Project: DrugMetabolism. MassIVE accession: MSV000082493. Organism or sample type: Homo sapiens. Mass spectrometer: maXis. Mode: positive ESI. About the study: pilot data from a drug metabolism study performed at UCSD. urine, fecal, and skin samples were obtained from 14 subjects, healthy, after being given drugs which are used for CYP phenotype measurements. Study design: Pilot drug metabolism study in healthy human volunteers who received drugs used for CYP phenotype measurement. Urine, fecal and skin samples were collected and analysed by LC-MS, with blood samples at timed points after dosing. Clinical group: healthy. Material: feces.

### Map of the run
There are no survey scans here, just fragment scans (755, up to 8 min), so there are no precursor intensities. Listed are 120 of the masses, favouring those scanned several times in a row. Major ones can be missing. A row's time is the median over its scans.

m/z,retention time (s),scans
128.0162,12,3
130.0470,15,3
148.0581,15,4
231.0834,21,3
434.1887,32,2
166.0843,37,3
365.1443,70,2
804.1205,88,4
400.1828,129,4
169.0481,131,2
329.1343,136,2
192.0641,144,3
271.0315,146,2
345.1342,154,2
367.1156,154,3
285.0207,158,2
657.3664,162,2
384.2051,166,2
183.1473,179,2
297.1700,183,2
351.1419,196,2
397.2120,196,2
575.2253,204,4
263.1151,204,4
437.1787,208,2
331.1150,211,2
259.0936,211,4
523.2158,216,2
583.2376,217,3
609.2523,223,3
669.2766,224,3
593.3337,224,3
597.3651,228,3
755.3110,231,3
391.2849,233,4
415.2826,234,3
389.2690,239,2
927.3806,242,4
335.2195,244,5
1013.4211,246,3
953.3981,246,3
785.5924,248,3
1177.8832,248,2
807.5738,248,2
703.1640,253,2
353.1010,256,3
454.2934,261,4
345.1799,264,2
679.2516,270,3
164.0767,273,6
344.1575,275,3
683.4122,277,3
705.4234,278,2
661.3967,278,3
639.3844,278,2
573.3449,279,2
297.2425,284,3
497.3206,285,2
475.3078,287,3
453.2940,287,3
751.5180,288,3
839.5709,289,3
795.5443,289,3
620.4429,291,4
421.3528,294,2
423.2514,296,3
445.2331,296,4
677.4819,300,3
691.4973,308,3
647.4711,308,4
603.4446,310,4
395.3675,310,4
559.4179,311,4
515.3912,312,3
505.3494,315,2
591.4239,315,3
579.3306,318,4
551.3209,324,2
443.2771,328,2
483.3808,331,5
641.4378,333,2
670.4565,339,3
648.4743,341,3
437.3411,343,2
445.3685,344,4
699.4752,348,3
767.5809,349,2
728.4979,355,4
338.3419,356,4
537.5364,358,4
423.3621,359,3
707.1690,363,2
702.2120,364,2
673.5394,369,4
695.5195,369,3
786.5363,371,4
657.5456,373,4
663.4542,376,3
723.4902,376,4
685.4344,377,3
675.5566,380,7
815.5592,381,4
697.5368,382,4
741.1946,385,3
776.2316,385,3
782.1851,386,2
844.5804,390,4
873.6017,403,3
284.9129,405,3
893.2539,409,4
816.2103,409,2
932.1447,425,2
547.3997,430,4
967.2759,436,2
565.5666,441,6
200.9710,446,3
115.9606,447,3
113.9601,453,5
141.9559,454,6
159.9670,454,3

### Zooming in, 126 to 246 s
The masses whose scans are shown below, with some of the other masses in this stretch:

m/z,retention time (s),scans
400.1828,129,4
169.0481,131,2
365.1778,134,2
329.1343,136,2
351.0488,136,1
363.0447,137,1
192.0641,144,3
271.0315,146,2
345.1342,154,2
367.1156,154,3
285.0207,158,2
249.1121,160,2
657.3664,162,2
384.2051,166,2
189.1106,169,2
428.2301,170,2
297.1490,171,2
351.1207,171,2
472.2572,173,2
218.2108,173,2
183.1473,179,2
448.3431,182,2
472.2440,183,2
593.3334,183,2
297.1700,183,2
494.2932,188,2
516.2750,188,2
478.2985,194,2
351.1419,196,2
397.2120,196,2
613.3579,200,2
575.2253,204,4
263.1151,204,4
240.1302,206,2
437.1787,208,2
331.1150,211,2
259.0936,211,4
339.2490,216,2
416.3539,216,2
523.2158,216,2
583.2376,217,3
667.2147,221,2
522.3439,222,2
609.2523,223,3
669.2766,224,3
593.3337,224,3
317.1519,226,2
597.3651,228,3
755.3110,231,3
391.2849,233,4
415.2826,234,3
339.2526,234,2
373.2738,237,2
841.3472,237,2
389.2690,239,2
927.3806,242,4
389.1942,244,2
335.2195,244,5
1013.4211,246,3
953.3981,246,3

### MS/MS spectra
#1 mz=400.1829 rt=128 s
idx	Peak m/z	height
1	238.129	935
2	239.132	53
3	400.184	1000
Tentative composition C16H26N5O7+.
Fragment ions:
  238.129 C10H16N5O2+
  400.184 C16H26N5O7+ precursor

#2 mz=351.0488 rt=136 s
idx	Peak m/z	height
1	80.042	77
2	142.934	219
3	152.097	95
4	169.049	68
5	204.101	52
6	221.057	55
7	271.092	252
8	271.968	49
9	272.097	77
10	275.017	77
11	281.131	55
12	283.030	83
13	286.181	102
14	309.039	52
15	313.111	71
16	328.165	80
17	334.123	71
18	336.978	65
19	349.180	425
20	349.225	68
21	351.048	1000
Losses from the precursor: C2H2O to 309.039, SO3 to 271.092. Formula: undetermined. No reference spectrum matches.

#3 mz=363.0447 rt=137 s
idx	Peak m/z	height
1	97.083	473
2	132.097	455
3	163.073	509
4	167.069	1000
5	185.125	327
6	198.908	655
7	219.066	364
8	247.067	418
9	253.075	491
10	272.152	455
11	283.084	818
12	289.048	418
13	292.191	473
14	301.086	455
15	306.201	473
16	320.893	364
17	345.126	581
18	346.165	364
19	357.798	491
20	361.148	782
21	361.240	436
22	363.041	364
Tentative composition C11H20N2NaO4S3+. This ion alone may not settle the call.

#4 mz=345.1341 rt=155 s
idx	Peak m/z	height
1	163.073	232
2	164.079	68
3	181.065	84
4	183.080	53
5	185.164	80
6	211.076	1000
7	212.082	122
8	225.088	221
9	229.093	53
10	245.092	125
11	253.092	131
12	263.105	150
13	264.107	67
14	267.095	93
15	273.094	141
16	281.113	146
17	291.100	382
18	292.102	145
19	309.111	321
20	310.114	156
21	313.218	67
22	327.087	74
Tentative composition C19H21O6+.
Candidates for C19H20O6 [M+H]+, with the chance of each:
  CC1CC(=O)C2=C(C1)CC(O)C1(O)C2C(=O)c2cccc(O)c2C1O, p=0.15
  something else, p=0.85
Fragment ions:
  163.073 C10H11O2+
  181.065 C13H9O+
  183.080 C13H11O+
  211.076 C14H11O2+
  225.088 C15H13O2+
  263.105 C18H15O2+
  281.113 C18H17O3+
  291.100 C19H15O3+
  309.111 C19H17O4+

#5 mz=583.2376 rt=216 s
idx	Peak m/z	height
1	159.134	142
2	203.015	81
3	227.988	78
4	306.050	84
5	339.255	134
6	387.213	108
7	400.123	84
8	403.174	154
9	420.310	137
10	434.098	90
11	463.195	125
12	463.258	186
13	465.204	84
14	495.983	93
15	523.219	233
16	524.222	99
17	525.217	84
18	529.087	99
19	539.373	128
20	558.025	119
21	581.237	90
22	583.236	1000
Tentative composition C26H40NaO13+. This scan alone may not settle the call.

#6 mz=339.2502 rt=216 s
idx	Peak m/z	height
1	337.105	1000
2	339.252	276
Tentative composition C18H36NaO4+. This scan alone may not settle the call. Much of the strong signal is not assigned to this ion.

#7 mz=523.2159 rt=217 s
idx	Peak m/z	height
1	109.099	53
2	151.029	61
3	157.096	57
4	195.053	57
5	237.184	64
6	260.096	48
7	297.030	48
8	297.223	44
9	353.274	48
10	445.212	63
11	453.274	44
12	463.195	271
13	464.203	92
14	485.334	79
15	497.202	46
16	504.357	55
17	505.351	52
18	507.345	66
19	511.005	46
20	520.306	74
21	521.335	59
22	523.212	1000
Tentative composition C24H36NaO11+. This scan alone may not settle the call.

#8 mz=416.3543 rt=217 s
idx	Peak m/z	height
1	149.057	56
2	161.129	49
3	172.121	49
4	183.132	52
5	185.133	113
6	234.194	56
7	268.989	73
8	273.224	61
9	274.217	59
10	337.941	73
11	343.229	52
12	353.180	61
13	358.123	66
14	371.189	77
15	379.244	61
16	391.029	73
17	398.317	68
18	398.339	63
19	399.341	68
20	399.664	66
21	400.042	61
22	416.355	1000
Tentative composition C27H46NO2+.

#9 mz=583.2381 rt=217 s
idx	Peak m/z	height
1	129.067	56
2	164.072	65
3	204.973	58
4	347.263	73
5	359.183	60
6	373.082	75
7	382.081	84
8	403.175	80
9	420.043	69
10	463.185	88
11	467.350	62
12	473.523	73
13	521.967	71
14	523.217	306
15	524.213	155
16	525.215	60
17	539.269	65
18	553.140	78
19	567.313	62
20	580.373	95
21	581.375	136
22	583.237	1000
Tentative composition C26H40NaO13+. This scan alone may not settle the call.

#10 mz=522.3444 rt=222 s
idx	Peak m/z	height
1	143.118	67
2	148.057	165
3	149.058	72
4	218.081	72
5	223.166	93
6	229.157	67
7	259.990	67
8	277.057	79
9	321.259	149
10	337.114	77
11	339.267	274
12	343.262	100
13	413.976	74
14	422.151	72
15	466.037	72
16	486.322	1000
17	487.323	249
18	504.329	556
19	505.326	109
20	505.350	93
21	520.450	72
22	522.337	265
Tentative composition C29H48NO7+.
Fragment ions:
  218.081 C12H12NO3+
  223.166 C14H23O2+
  229.157 C16H21O+
  321.259 C17H37O5+
  339.267 C24H35O+
  343.262 C23H35O2+
  486.322 C29H44NO5+
  504.329 C29H46NO6+
  522.337 C29H48NO7+ precursor

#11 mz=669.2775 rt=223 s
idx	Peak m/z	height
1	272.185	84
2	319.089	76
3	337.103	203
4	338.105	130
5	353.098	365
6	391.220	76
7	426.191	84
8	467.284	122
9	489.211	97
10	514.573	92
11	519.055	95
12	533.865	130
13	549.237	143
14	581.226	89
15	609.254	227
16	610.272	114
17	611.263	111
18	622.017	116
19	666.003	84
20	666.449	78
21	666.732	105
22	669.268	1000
Losses from the precursor: C2H4O2 to 609.254, C6H12O6 to 489.211. Ranked ion formulas (unconfirmed): C36H40F3N2O7+, score 0.35. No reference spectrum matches.

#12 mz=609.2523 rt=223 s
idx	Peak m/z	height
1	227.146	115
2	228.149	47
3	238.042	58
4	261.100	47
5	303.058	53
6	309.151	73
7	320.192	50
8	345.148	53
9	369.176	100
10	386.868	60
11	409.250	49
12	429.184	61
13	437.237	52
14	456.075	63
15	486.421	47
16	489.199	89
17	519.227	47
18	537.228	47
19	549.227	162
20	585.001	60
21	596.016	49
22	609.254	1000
Composition C28H42NaO13+; not identified further. This scan alone may not settle the call.

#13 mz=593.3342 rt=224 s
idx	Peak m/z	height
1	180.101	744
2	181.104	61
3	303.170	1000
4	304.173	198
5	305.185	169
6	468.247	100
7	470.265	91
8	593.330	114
Tentatively Urobilinogen, CCC1=C(C)C(Cc2[nH]c(Cc3[nH]c(CC4NC(=O)C(C)=C4CC)c(C)c3CCC(=O)O)c(CCC(=O)O)c2C)NC1=O (C33H44N4O6, [M+H]+). Likely class: Tetrapyrroles and derivatives.
Candidates for C33H44N4O6 [M+H]+, with the chance of each:
  Urobilinogen, CCC1=C(C)C(Cc2[nH]c(Cc3[nH]c(CC4NC(=O)C(C)=C4CC)c(C)c3CCC(=O)O)c(CCC(=O)O)c2C)NC1=O, p=0.64
  CCC1=C(C)C(Cc2[nH]c(Cc3[nH]c(CC4NC(=O)C(CC)=C4C)c(C)c3CCC(=O)O)c(CCC(=O)O)c2C)NC1=O, p=0.06
  something else, p=0.30
Fragment ions:
  180.101 C10H14NO2+
  305.185 C17H25N2O3+
  593.330 C33H45N4O6+ precursor

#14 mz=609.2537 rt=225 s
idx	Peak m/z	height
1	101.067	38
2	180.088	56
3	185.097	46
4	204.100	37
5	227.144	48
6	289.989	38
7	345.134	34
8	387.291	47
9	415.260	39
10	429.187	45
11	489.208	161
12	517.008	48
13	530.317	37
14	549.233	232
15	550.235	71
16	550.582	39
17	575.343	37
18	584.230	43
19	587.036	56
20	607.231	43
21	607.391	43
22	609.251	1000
C28H42NaO13+; most likely C28H42O13 as [M+Na]+. No structure assigned. This scan alone may not settle the call.
Fragment ions:
  185.097 C13H13O+
  227.144 C16H19O+
  345.134 C19H21O6+
  429.187 C22H30NaO7+
  609.251 C28H42NaO13+ precursor

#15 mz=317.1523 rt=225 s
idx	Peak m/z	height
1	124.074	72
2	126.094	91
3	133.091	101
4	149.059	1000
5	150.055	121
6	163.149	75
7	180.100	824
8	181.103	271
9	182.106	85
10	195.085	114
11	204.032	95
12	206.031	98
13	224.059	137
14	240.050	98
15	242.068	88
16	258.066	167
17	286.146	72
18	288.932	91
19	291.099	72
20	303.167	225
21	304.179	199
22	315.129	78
C17H21N2O4+; most likely C17H20N2O4 as [M+H]+. No structure assigned. This scan alone may not settle the call.
Fragment ions:
  124.074 C7H10NO+
  149.059 C9H9O2+
  150.055 C8H8NO2+
  180.100 C10H14NO2+

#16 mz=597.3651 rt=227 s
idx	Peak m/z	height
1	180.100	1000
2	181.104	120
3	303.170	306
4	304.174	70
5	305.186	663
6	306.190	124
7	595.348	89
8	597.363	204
Likely Stercobilinogen, CCC1C(=O)NC(Cc2[nH]c(Cc3[nH]c(CC4NC(=O)C(C)C4CC)c(C)c3CCC(=O)O)c(CCC(=O)O)c2C)C1C (C33H48N4O6, [M+H]+). Likely class: Tetrapyrroles and derivatives.
Candidates for C33H48N4O6 [M+H]+, with the chance of each:
  Stercobilinogen, CCC1C(=O)NC(Cc2[nH]c(Cc3[nH]c(CC4NC(=O)C(C)C4CC)c(C)c3CCC(=O)O)c(CCC(=O)O)c2C)C1C, p=0.72
  something else, p=0.28
Fragment ions:
  180.100 C10H14NO2+
  597.363 C33H49N4O6+ precursor

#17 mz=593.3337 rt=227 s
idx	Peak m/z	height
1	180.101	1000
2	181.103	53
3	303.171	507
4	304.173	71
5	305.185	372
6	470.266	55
Tentatively Urobilinogen, CCC1=C(C)C(Cc2[nH]c(Cc3[nH]c(CC4NC(=O)C(C)=C4CC)c(C)c3CCC(=O)O)c(CCC(=O)O)c2C)NC1=O (C33H44N4O6, [M+H]+). Likely class: Tetrapyrroles and derivatives.
Candidates for C33H44N4O6 [M+H]+, with the chance of each:
  Urobilinogen, CCC1=C(C)C(Cc2[nH]c(Cc3[nH]c(CC4NC(=O)C(C)=C4CC)c(C)c3CCC(=O)O)c(CCC(=O)O)c2C)NC1=O, p=0.63
  CCC1=C(C)C(Cc2[nH]c(Cc3[nH]c(CC4NC(=O)C(CC)=C4C)c(C)c3CCC(=O)O)c(CCC(=O)O)c2C)NC1=O, p=0.06
  something else, p=0.31
Fragment ions:
  180.101 C10H14NO2+
  305.185 C17H25N2O3+

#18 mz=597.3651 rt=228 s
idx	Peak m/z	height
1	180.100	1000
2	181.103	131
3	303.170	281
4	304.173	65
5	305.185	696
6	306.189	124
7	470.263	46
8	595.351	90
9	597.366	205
Likely Stercobilinogen, CCC1C(=O)NC(Cc2[nH]c(Cc3[nH]c(CC4NC(=O)C(C)C4CC)c(C)c3CCC(=O)O)c(CCC(=O)O)c2C)C1C (C33H48N4O6, [M+H]+). Likely class: Tetrapyrroles and derivatives.
Candidates for C33H48N4O6 [M+H]+, with the chance of each:
  Stercobilinogen, CCC1C(=O)NC(Cc2[nH]c(Cc3[nH]c(CC4NC(=O)C(C)C4CC)c(C)c3CCC(=O)O)c(CCC(=O)O)c2C)C1C, p=0.72
  something else, p=0.28
Fragment ions:
  180.100 C10H14NO2+
  597.366 C33H49N4O6+ precursor

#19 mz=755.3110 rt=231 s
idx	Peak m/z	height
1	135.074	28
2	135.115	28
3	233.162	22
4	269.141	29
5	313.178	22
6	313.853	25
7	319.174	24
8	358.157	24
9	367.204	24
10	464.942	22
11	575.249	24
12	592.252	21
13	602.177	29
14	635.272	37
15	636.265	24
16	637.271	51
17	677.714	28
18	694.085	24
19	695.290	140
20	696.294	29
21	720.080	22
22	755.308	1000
Tentative composition C34H52NaO17+. This scan alone may not settle the call.
Fragment ions:
  635.272 C32H43O13+
  755.308 C34H52NaO17+ precursor

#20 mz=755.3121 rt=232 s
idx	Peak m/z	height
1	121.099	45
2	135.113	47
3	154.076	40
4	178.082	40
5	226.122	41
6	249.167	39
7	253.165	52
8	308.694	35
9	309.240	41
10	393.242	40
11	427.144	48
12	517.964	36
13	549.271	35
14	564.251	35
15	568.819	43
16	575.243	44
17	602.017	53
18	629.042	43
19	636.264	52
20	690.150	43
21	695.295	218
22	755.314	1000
Tentative composition C34H52NaO17+. This scan alone may not settle the call.
Fragment ions:
  249.167 C12H25O5+
  253.165 C11H25O6+
  575.243 C28H40NaO11+
  695.295 C34H47O15+
  755.314 C34H52NaO17+ precursor

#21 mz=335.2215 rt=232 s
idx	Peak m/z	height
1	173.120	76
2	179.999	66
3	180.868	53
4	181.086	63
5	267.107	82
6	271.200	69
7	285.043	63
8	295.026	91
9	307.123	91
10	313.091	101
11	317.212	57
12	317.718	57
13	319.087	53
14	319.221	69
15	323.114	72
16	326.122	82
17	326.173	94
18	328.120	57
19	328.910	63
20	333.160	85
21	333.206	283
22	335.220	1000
Tentative composition C20H31O4+.

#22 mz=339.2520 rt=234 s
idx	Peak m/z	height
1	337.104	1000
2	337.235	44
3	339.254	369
Tentative composition C18H36NaO4+. Much of the strong signal is not assigned to this ion.

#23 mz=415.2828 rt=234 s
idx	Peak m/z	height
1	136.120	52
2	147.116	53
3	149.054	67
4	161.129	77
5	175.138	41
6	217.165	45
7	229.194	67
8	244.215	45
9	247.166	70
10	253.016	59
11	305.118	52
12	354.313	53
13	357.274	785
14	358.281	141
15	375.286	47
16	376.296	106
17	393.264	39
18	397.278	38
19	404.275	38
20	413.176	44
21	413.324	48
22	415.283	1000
C24H40NaO4+; most likely C24H40O4 as [M+Na]+. No structure assigned. Likely class: Steroids and steroid derivatives. This scan alone may not settle the call.
Candidates for C24H40O4 [M+Na]+, with the chance of each:
  Deoxycholic acid, CC(CCC(=O)O)C1CCC2C3CCC4CC(O)CCC4(C)C3CC(O)C12C, p=0.08
  ChenoDeoxyCholic acid, CC(CCC(=O)O)C1CCC2C3C(O)CC4CC(O)CCC4(C)C3CCC12C, p=0.03
  something else, p=0.89
Fragment ions:
  147.116 C11H15+
  415.283 C24H40NaO4+ precursor

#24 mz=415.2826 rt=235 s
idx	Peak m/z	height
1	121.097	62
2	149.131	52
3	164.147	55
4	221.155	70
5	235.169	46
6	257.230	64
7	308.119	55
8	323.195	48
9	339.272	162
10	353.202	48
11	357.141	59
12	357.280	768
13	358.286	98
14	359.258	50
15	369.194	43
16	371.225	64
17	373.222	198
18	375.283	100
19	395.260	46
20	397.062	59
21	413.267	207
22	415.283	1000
Tentative composition C24H40NaO4+. This scan alone may not settle the call.
Fragment ions:
  235.169 C15H23O2+
  357.280 C24H37O2+
  415.283 C24H40NaO4+ precursor

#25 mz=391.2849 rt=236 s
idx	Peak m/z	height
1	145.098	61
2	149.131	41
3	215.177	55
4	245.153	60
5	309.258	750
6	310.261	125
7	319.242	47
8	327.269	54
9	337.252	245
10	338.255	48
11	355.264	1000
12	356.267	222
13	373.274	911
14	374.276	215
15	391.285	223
C24H38O4, seen as [M+H]+. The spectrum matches 12-Ketolithocholic acid, CC(CCC(=O)O)C1CCC2C3CCC4CC(O)CCC4(C)C3CC(=O)C12C (MSI level 2). Isomers are not excluded. Belongs to Steroids and steroid derivatives.
Fragment ions:
  149.131 C11H17+
  215.177 C16H23+
  245.153 C16H21O2+
  309.258 C23H33+
  319.242 C24H31+
  327.269 C23H35O+
  337.252 C24H33O+
  355.264 C24H35O2+
  373.274 C24H37O3+
  391.285 C24H39O4+ precursor

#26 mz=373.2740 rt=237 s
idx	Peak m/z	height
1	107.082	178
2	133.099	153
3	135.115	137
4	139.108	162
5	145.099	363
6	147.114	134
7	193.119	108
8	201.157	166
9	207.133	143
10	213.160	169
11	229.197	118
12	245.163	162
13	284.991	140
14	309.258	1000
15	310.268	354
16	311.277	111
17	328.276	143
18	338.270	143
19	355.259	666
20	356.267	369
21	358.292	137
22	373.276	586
Comes out with scan 25, and together they fit one molecule, C24H38O4, as [M+H]+ there and [M+H-H2O]+ here. That would make the ion C24H37O3+.

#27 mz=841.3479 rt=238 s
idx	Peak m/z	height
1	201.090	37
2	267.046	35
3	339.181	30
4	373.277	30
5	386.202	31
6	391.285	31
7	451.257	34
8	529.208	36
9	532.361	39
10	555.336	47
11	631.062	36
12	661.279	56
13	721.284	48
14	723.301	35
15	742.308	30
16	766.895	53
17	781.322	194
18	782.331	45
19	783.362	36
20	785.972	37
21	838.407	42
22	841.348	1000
Losses from the precursor: C2H4O2 to 781.322, C6H12O6 to 661.279. Formula: undetermined. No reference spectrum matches.

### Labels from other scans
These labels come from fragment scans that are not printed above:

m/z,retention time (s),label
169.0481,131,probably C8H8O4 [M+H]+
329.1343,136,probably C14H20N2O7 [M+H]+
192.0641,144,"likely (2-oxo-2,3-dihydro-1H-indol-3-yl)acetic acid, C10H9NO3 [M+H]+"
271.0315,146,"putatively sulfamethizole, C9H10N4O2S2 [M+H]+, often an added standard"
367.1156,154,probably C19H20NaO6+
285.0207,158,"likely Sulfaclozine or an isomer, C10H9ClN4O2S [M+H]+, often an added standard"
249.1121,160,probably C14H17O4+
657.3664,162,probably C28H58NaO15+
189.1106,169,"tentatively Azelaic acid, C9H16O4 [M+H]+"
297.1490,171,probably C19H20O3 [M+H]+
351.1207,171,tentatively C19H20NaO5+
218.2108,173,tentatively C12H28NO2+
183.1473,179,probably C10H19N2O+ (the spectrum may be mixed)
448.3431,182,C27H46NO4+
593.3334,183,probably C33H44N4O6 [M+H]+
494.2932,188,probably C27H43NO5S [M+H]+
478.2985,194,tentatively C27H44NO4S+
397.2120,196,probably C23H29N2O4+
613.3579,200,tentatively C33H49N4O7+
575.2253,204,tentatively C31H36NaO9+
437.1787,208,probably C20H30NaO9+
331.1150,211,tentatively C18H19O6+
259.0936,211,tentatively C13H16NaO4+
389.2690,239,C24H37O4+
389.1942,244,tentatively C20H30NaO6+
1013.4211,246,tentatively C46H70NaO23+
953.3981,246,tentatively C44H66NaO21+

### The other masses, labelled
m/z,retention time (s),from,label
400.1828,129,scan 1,tentatively C16H26N5O7+
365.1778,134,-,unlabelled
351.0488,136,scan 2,unlabelled
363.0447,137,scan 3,tentatively C11H20N2NaO4S3+
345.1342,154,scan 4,tentatively C19H21O6+
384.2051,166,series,"probably an ethoxylated polymer, one of a series with steps of C2H4O"
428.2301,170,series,"probably an ethoxylated polymer, one of a series with steps of C2H4O"
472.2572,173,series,"probably an ethoxylated polymer, one of a series with steps of C2H4O"
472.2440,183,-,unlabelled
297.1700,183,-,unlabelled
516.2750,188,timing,probably [M+Na]+ of the molecule that gives 494.2932 (C27H43NO5S)
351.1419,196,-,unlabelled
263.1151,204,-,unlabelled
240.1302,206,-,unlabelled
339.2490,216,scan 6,tentatively C18H36NaO4+ (the spectrum may be mixed)
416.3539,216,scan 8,tentatively C27H46NO2+
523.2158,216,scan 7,tentatively C24H36NaO11+
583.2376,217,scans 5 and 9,tentatively C26H40NaO13+
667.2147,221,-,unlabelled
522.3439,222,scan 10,tentatively C29H48NO7+
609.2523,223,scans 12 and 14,probably C28H42O13 [M+Na]+
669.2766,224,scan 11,unlabelled
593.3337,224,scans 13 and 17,"tentatively Urobilinogen, C33H44N4O6 [M+H]+"
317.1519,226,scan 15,probably C17H20N2O4 [M+H]+
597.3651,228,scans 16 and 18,"likely Stercobilinogen, C33H48N4O6 [M+H]+"
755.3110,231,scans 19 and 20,tentatively C34H52NaO17+
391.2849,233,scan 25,"putatively 12-Ketolithocholic acid, C24H38O4 [M+H]+"
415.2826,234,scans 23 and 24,probably C24H40O4 [M+Na]+
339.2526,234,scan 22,tentatively C18H36NaO4+ (the spectrum may be mixed)
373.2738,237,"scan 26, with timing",probably [M+H-H2O]+ of the molecule that gives 391.2849 (putatively 12-Ketolithocholic acid)
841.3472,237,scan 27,unlabelled
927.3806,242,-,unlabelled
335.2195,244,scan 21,tentatively C20H31O4+

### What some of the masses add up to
- At 188 s, 2 masses probably come from one molecule, C27H43NO5S: 494.2932 [M+H]+ and 516.2750 [M+Na]+.
- At 233 s, 2 masses probably come from one molecule, putatively 12-Ketolithocholic acid (C24H38O4): 391.2849 [M+H]+ and 373.2738 [M+H-H2O]+.